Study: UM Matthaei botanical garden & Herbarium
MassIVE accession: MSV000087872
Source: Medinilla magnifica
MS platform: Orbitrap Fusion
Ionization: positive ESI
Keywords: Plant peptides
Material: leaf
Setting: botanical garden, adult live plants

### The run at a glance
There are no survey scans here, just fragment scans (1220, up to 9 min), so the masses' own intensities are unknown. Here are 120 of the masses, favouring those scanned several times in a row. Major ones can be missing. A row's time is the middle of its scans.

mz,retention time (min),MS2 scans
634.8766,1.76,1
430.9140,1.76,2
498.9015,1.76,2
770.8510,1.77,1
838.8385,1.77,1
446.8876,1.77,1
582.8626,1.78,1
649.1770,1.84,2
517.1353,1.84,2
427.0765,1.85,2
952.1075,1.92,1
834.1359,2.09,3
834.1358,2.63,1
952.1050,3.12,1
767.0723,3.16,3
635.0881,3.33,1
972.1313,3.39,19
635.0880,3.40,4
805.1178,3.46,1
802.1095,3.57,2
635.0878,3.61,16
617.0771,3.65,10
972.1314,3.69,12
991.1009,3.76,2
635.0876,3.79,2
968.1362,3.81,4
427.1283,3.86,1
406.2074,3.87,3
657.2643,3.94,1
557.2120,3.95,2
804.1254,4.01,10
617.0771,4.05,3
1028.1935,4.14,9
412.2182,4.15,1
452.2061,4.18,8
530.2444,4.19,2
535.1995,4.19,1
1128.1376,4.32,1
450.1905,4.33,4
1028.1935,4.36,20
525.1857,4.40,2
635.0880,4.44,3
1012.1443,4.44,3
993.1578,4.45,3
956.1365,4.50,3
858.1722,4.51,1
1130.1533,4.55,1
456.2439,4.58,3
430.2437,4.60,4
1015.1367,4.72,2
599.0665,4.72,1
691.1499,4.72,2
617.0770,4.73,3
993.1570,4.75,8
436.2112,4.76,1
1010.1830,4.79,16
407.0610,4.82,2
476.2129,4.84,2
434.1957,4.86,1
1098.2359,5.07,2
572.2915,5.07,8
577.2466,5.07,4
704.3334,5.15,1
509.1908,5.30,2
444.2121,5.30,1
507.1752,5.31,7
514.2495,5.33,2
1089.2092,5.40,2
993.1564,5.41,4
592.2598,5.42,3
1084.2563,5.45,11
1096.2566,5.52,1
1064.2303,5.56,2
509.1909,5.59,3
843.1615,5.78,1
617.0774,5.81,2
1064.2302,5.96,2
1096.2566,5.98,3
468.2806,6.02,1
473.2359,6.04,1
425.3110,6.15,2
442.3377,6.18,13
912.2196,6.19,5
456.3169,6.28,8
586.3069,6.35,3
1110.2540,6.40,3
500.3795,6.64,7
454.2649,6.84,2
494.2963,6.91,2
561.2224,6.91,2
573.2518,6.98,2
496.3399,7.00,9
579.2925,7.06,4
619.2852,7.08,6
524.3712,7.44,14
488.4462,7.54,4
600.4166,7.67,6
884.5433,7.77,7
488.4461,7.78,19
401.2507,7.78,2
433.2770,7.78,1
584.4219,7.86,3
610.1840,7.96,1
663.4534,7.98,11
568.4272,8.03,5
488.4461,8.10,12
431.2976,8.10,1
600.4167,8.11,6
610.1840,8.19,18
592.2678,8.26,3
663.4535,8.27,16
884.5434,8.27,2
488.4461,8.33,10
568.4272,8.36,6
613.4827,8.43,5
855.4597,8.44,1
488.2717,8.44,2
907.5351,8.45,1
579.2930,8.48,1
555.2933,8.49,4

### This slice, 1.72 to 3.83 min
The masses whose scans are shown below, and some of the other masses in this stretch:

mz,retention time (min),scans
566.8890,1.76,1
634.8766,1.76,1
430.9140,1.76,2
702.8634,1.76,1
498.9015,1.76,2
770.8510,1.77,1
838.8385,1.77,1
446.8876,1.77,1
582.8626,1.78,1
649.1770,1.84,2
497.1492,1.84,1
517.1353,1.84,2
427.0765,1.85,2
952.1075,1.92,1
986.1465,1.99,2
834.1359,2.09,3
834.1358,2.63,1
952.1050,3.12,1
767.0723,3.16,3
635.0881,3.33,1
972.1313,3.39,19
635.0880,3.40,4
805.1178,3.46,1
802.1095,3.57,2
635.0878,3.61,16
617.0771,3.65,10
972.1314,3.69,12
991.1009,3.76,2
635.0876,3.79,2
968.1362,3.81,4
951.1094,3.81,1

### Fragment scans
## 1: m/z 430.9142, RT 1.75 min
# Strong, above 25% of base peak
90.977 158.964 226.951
Reads as salt cluster ion. Confidence 0.80.

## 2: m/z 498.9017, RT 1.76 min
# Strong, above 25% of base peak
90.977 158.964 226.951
Reads as salt cluster ion. Confidence 0.96.

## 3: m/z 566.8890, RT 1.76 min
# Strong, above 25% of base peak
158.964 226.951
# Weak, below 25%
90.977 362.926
Reads as salt cluster ion. Confidence 0.80.

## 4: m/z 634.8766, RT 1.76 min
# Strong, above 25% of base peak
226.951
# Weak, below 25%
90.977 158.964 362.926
Reads as salt cluster ion. Confidence 0.80.

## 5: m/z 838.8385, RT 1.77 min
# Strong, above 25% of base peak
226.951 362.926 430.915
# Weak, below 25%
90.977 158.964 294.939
Reads as salt cluster ion. Confidence 0.89.

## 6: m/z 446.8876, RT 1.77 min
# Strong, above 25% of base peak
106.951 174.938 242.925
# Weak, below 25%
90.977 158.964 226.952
Reads as inorganic or metal-containing ion. Confidence 0.80.

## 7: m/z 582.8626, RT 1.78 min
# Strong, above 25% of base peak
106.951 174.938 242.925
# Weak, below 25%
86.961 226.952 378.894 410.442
Reads as inorganic or metal-containing ion. Confidence 0.80.

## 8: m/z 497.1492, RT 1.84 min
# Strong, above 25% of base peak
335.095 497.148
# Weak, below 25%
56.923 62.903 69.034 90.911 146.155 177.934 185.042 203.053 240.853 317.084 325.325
Likely formula C17H30O15 ([M+Na]+, ion C17H30NaO15+). Confidence 0.91.
Fragment ions: 69.034 C4H5O+ | 185.042 C6H10NaO5+ | 203.053 C6H12NaO6+ | 317.084 C11H18NaO9+ | 335.095 C11H20NaO10+ | 497.148 C17H30NaO15+ precursor

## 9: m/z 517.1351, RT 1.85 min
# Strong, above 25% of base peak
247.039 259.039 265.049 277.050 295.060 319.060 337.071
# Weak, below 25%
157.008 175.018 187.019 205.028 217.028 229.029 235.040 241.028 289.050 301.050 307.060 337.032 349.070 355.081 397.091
Tentative composition C25H25O12+. A better scan would help confirm this. Confidence 0.63.
Fragment ions: 265.049 C16H9O4+ | 277.050 C17H9O4+ | 295.060 C17H11O5+ | 307.060 C18H11O5+ | 319.060 C19H11O5+ | 337.071 C19H13O6+ | 349.070 C20H13O6+ | 355.081 C19H15O7+ | 397.091 C21H17O8+

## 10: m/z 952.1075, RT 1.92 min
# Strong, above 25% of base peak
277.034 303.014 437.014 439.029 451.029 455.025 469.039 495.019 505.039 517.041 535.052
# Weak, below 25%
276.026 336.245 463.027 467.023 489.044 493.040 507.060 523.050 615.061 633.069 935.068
[M+NH4]+ of C41H26O26; a weak lead is Castalagin, O=C1OCC2OC(=O)c3cc(O)c(O)c(O)c3-c3c(O)c(O)c(O)c4c3C(=O)OC(C2OC(=O)c2cc(O)c(O)c(O)c2-c2c1cc(O)c(O)c2O)C1OC(=O)c2c-4c(O)c(O)c(O)c2C1O or something close to it. Confidence 0.52.
Fragment ions: 276.026 C13H8O7+• | 277.034 C13H9O7+ | 439.029 C21H11O11+ | 455.025 C21H11O12+ | 469.039 C22H13O12+ | 489.044 C25H13O11+ | 493.040 C24H13O12+ | 505.039 C25H13O12+ | 535.052 C26H15O13+ | 615.061 C27H19O17+
Structure candidates for C41H26O26 [M+NH4]+, most likely first: Castalagin, O=C1OCC2OC(=O)c3cc(O)c(O)c(O)c3-c3c(O)c(O)c(O)c4c3C(=O)OC(C2OC(=O)c2cc(O)c(O)c(O)c2-c2c1cc(O)c(O)c2O)C1OC(=O)c2c-4c(O)c(O)c(O)c2C1O, p=38% | O=C1OCC2OC(=O)c3cc(O)c(O)c(O)c3-c3c(O)c(O)c(O)c4c3C(=O)OC(C2OC(=O)c2cc(O)c(O)c(O)c2-c2cc1c(O)c(O)c2O)C1OC(=O)c2c-4c(O)c(O)c(O)c2C1O, p=4% | O=C1OC2C(COC(=O)c3cc(O)c(O)c(O)c3-c3cc1c(O)c(O)c3O)OC(=O)c1cc(O)c(O)c(O)c1-c1c(O)c(O)c(O)c3c1C(=O)OC2C1OC(=O)c2c-3c(O)c(O)c(O)c2C1O, p=4% | other, p=54%

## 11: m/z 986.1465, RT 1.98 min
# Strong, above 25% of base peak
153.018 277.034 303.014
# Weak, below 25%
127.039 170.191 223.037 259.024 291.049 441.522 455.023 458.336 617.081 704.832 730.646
Likely formula C42H32O27 ([M+NH4]+, ion C42H36NO27+). Confidence 0.91.
Fragment ions: 127.039 C6H7O3+ | 153.018 C7H5O4+ | 259.024 C13H7O6+ | 277.034 C13H9O7+ | 291.049 C14H11O7+ | 455.023 C21H11O12+
Structure candidates for C42H32O27 [M+NH4]+, most likely first: COC(=O)c1cc(O)c(O)c(O)c1Oc1cc(C(=O)OC2OC3COC(=O)c4cc(O)c(O)c(O)c4-c4c(cc(O)c(O)c4O)C(=O)OC3C(OC(=O)c3cc(O)c(O)c(O)c3)C2O)cc(O)c1O (in silico), p=9% | COC(=O)CC1C(=O)OC2C3COC(=O)c4cc(O)c(O)c(O)c4-c4c(cc(O)c(O)c4O)C(=O)OC2C(OC(=O)c2cc(O)c(O)c4c2C1C(O)C(=O)O4)C(OC(=O)c1cc(O)c(O)c(O)c1)O3, p=5% | COC1OC2COC(=O)c3cc(O)c(O)c(O)c3-c3c(cc(O)c(O)c3O)C(=O)OC2C(OC(=O)c2cc(O)c(O)c(O)c2)C1OC(=O)c1cc(O)c(O)c(O)c1Oc1cc(C(=O)O)cc(O)c1O, p=4% | other, p=82%

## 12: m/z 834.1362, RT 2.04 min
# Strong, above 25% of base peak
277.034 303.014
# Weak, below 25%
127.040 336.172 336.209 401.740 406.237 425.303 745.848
Tentative composition C35H32NO23+. Confidence 0.67.
Fragment ions: 127.040 C6H7O3+ | 277.034 C13H9O7+ | 336.172 C22H24O3+•

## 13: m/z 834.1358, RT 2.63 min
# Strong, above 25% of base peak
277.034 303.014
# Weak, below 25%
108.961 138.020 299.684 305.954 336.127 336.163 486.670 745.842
Tentative composition C35H32NO23+. A better scan would help confirm this. Confidence 0.77.
Fragment ions: 277.034 C13H9O7+

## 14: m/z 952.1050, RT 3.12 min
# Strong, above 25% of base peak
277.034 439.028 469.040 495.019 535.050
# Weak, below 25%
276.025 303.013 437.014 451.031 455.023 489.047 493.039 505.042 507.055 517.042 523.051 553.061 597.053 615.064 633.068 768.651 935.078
[M+NH4]+ of C41H26O26; a weak lead is Castalagin, O=C1OCC2OC(=O)c3cc(O)c(O)c(O)c3-c3c(O)c(O)c(O)c4c3C(=O)OC(C2OC(=O)c2cc(O)c(O)c(O)c2-c2c1cc(O)c(O)c2O)C1OC(=O)c2c-4c(O)c(O)c(O)c2C1O or something close to it. Confidence 0.52. Class: Tannins.
Fragment ions: 277.034 C13H9O7+ | 439.028 C21H11O11+ | 455.023 C21H11O12+ | 469.040 C22H13O12+ | 489.047 C25H13O11+ | 493.039 C24H13O12+ | 505.042 C25H13O12+ | 507.055 C25H15O12+ | 535.050 C26H15O13+ | 553.061 C26H17O14+ | 597.053 C27H17O16+ | 615.064 C27H19O17+ | 935.078 C41H27O26+
Structure candidates for C41H26O26 [M+NH4]+, most likely first: Castalagin, O=C1OCC2OC(=O)c3cc(O)c(O)c(O)c3-c3c(O)c(O)c(O)c4c3C(=O)OC(C2OC(=O)c2cc(O)c(O)c(O)c2-c2c1cc(O)c(O)c2O)C1OC(=O)c2c-4c(O)c(O)c(O)c2C1O, p=38% | O=C1OCC2OC(=O)c3cc(O)c(O)c(O)c3-c3c(O)c(O)c(O)c4c3C(=O)OC(C2OC(=O)c2cc(O)c(O)c(O)c2-c2cc1c(O)c(O)c2O)C1OC(=O)c2c-4c(O)c(O)c(O)c2C1O, p=4% | O=C1OC2C(COC(=O)c3cc(O)c(O)c(O)c3-c3cc1c(O)c(O)c3O)OC(=O)c1cc(O)c(O)c(O)c1-c1c(O)c(O)c(O)c3c1C(=O)OC2C1OC(=O)c2c-3c(O)c(O)c(O)c2C1O, p=4% | other, p=54%

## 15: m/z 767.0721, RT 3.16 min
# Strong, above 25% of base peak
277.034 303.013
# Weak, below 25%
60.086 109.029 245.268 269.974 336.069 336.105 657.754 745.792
Tentative composition C34H23O21+. Confidence 0.60.
Fragment ions: 109.029 C6H5O2+ | 277.034 C13H9O7+

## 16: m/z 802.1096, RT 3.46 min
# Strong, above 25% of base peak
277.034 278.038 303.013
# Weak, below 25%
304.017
[M+NH4]+ of C34H24O22; a weak lead is Pedunculagin, O=C1OCC2OC(O)C3OC(=O)c4cc(O)c(O)c(O)c4-c4c(cc(O)c(O)c4O)C(=O)OC3C2OC(=O)c2cc(O)c(O)c(O)c2-c2c1cc(O)c(O)c2O or something close to it. Confidence 0.52. Class: Tannins.
Fragment ions: 277.034 C13H9O7+
Structure candidates for C34H24O22 [M+NH4]+, most likely first: Pedunculagin, O=C1OCC2OC(O)C3OC(=O)c4cc(O)c(O)c(O)c4-c4c(cc(O)c(O)c4O)C(=O)OC3C2OC(=O)c2cc(O)c(O)c(O)c2-c2c1cc(O)c(O)c2O, p=33% | O=C1OCC2OC(O)C3OC(=O)c4cc(O)c(O)c(O)c4-c4c(cc(O)c(O)c4O)C(=O)OC2C3OC(=O)c2cc(O)c(O)c(O)c2-c2c1cc(O)c(O)c2O, p=5% | O=C1OCC2OC3OC(=O)c4cc(O)c(O)c(O)c4-c4c(cc(O)c(O)c4O)C(=O)OC(C3O)C2OC(=O)c2cc(O)c(O)c(O)c2-c2c1cc(O)c(O)c2O, p=5% | other, p=57%

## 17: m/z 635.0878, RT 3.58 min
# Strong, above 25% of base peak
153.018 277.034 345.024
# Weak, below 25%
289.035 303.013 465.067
Ion formula C27H23O18+; adduct and structure open. Confidence 1.00.
Fragment ions: 153.018 C7H5O4+ | 277.034 C13H9O7+ | 289.035 C14H9O7+ | 345.024 C16H9O9+ | 465.067 C20H17O13+

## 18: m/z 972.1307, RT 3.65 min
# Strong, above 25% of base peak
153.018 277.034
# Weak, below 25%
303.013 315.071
[M+NH4]+ of C41H30O27; a weak lead is O=C(O)c1cc(O)c(Oc2c(C(=O)OC3C(O)OC4COC(=O)c5cc(O)c(O)c(O)c5-c5c(cc(O)c(O)c5O)C(=O)OC4C3OC(=O)c3cc(O)c(O)c(O)c3)cc(O)c(O)c2O)c(O)c1 or something close to it. Confidence 0.51.
Fragment ions: 153.018 C7H5O4+ | 277.034 C13H9O7+ | 315.071 C13H15O9+

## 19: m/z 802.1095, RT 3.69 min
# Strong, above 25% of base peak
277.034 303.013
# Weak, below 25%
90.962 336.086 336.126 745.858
Likely formula C34H24O22 ([M+NH4]+, ion C34H28NO22+). Confidence 0.95.
Fragment ions: 277.034 C13H9O7+ | 336.086 C19H14NO5+

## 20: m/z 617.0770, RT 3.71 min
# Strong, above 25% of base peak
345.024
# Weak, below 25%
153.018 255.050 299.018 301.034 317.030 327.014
Likely formula C27H20O17 ([M+H]+, ion C27H21O17+). Confidence 0.74.
Fragment ions: 153.018 C7H5O4+ | 255.050 C11H11O7+ | 301.034 C15H9O7+ | 317.030 C15H9O8+ | 345.024 C16H9O9+

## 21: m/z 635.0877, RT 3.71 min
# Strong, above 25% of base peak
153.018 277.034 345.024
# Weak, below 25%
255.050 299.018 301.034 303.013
Likely formula C27H22O18 ([M+H]+, ion C27H23O18+). Confidence 0.99.
Fragment ions: 153.018 C7H5O4+ | 255.050 C11H11O7+ | 277.034 C13H9O7+ | 301.034 C15H9O7+ | 345.024 C16H9O9+
Structure candidates for C27H22O18 [M+H]+, most likely first: Punicacortein B, O=C(OCC(O)C(O)C1OC(=O)c2cc(O)c(O)c(O)c2-c2c(O)c(O)c(O)c3c2C(=O)OC1C3O)c1cc(O)c(O)c(O)c1, p=10% | Punicacortein A, O=C(OC(CO)C(O)C1OC(=O)c2cc(O)c(O)c(O)c2-c2c(O)c(O)c(O)c3c2C(=O)OC1C3O)c1cc(O)c(O)c(O)c1, p=9% | O=CC(O)C(OC(=O)c1cc(O)c(O)c(O)c1)C1OC(=O)c2cc(O)c(O)c(O)c2-c2c(cc(O)c(O)c2O)C(=O)OCC1O, p=7% | Hippomannin A, O=CC(OC(=O)c1cc(O)c(O)c(O)c1)C(O)C1OC(=O)c2cc(O)c(O)c(O)c2-c2c(cc(O)c(O)c2O)C(=O)OCC1O, p=5% | other, p=69%

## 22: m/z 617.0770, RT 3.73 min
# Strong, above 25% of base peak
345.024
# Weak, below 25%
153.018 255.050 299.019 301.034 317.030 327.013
Comes out with scan 21, and the two masses fit one molecule, C27H22O18, as [M+H]+ there and [M+H-H2O]+ here. The ion is then C27H21O17+.
Fragment ions: 153.018 C7H5O4+ | 255.050 C11H11O7+ | 301.034 C15H9O7+ | 317.030 C15H9O8+ | 345.024 C16H9O9+

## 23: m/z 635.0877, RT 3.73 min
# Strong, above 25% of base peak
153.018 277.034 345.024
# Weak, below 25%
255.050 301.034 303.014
Ion formula C27H23O18+; adduct and structure open. Confidence 1.00. Class: Tannins.
Fragment ions: 153.018 C7H5O4+ | 255.050 C11H11O7+ | 277.034 C13H9O7+ | 301.034 C15H9O7+ | 345.024 C16H9O9+

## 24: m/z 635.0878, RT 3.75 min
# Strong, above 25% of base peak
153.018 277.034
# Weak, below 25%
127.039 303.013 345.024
Ion formula C27H23O18+; adduct and structure open. Confidence 1.00.
Fragment ions: 127.039 C6H7O3+ | 153.018 C7H5O4+ | 277.034 C13H9O7+ | 345.024 C16H9O9+

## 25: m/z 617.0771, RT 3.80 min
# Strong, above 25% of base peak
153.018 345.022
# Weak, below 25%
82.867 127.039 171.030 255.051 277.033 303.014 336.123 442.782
Comes out with scan 21, and together they fit one molecule, C27H22O18, as [M+H]+ there and [M+H-H2O]+ here. The ion is then C27H21O17+.
Fragment ions: 127.039 C6H7O3+ | 153.018 C7H5O4+ | 171.030 C7H7O5+ | 255.051 C11H11O7+ | 277.033 C13H9O7+

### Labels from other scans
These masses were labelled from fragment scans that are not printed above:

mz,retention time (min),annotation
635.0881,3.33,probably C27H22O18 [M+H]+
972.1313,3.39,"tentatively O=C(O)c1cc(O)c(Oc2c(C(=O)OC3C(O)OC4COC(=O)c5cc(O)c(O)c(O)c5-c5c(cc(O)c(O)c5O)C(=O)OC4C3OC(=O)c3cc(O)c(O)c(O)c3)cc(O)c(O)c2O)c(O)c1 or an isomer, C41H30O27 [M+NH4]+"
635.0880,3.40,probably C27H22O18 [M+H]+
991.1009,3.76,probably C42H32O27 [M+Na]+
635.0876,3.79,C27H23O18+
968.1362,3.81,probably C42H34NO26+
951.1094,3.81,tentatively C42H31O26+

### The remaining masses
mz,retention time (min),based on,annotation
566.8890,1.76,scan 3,probably a salt cluster ion
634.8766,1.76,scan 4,probably a salt cluster ion
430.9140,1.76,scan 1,probably a salt cluster ion
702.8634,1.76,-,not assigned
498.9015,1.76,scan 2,probably a salt cluster ion
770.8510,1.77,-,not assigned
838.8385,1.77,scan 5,probably a salt cluster ion
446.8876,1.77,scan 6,probably an inorganic or metal-containing ion
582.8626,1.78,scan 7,probably an inorganic or metal-containing ion
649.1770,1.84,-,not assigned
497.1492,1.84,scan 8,probably C17H30O15 [M+Na]+
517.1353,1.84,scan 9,tentatively C25H25O12+
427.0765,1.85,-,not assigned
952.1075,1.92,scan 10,"tentatively Castalagin or an isomer, C41H26O26 [M+NH4]+"
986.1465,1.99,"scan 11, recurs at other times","probably C42H32O27 [M+NH4]+ (perhaps background, or a peak's tail)"
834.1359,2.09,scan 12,tentatively C35H32NO23+
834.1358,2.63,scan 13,tentatively C35H32NO23+
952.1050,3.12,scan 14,"tentatively Castalagin or an isomer, C41H26O26 [M+NH4]+"
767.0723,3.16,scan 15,tentatively C34H23O21+
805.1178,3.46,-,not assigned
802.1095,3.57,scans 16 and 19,"tentatively Pedunculagin or an isomer, C34H24O22 [M+NH4]+"
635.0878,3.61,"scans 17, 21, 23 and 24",probably C27H22O18 [M+H]+
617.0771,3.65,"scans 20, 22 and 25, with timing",probably [M+H-H2O]+ of the molecule that gives 635.0878 (C27H22O18)
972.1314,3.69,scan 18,"tentatively O=C(O)c1cc(O)c(Oc2c(C(=O)OC3C(O)OC4COC(=O)c5cc(O)c(O)c(O)c5-c5c(cc(O)c(O)c5O)C(=O)OC4C3OC(=O)c3cc(O)c(O)c(O)c3)cc(O)c(O)c2O)c(O)c1 or an isomer, C41H30O27 [M+NH4]+"

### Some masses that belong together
- At 3.61 min, 2 masses probably come from one molecule, C27H22O18: 635.0878 [M+H]+ and 617.0771 [M+H-H2O]+.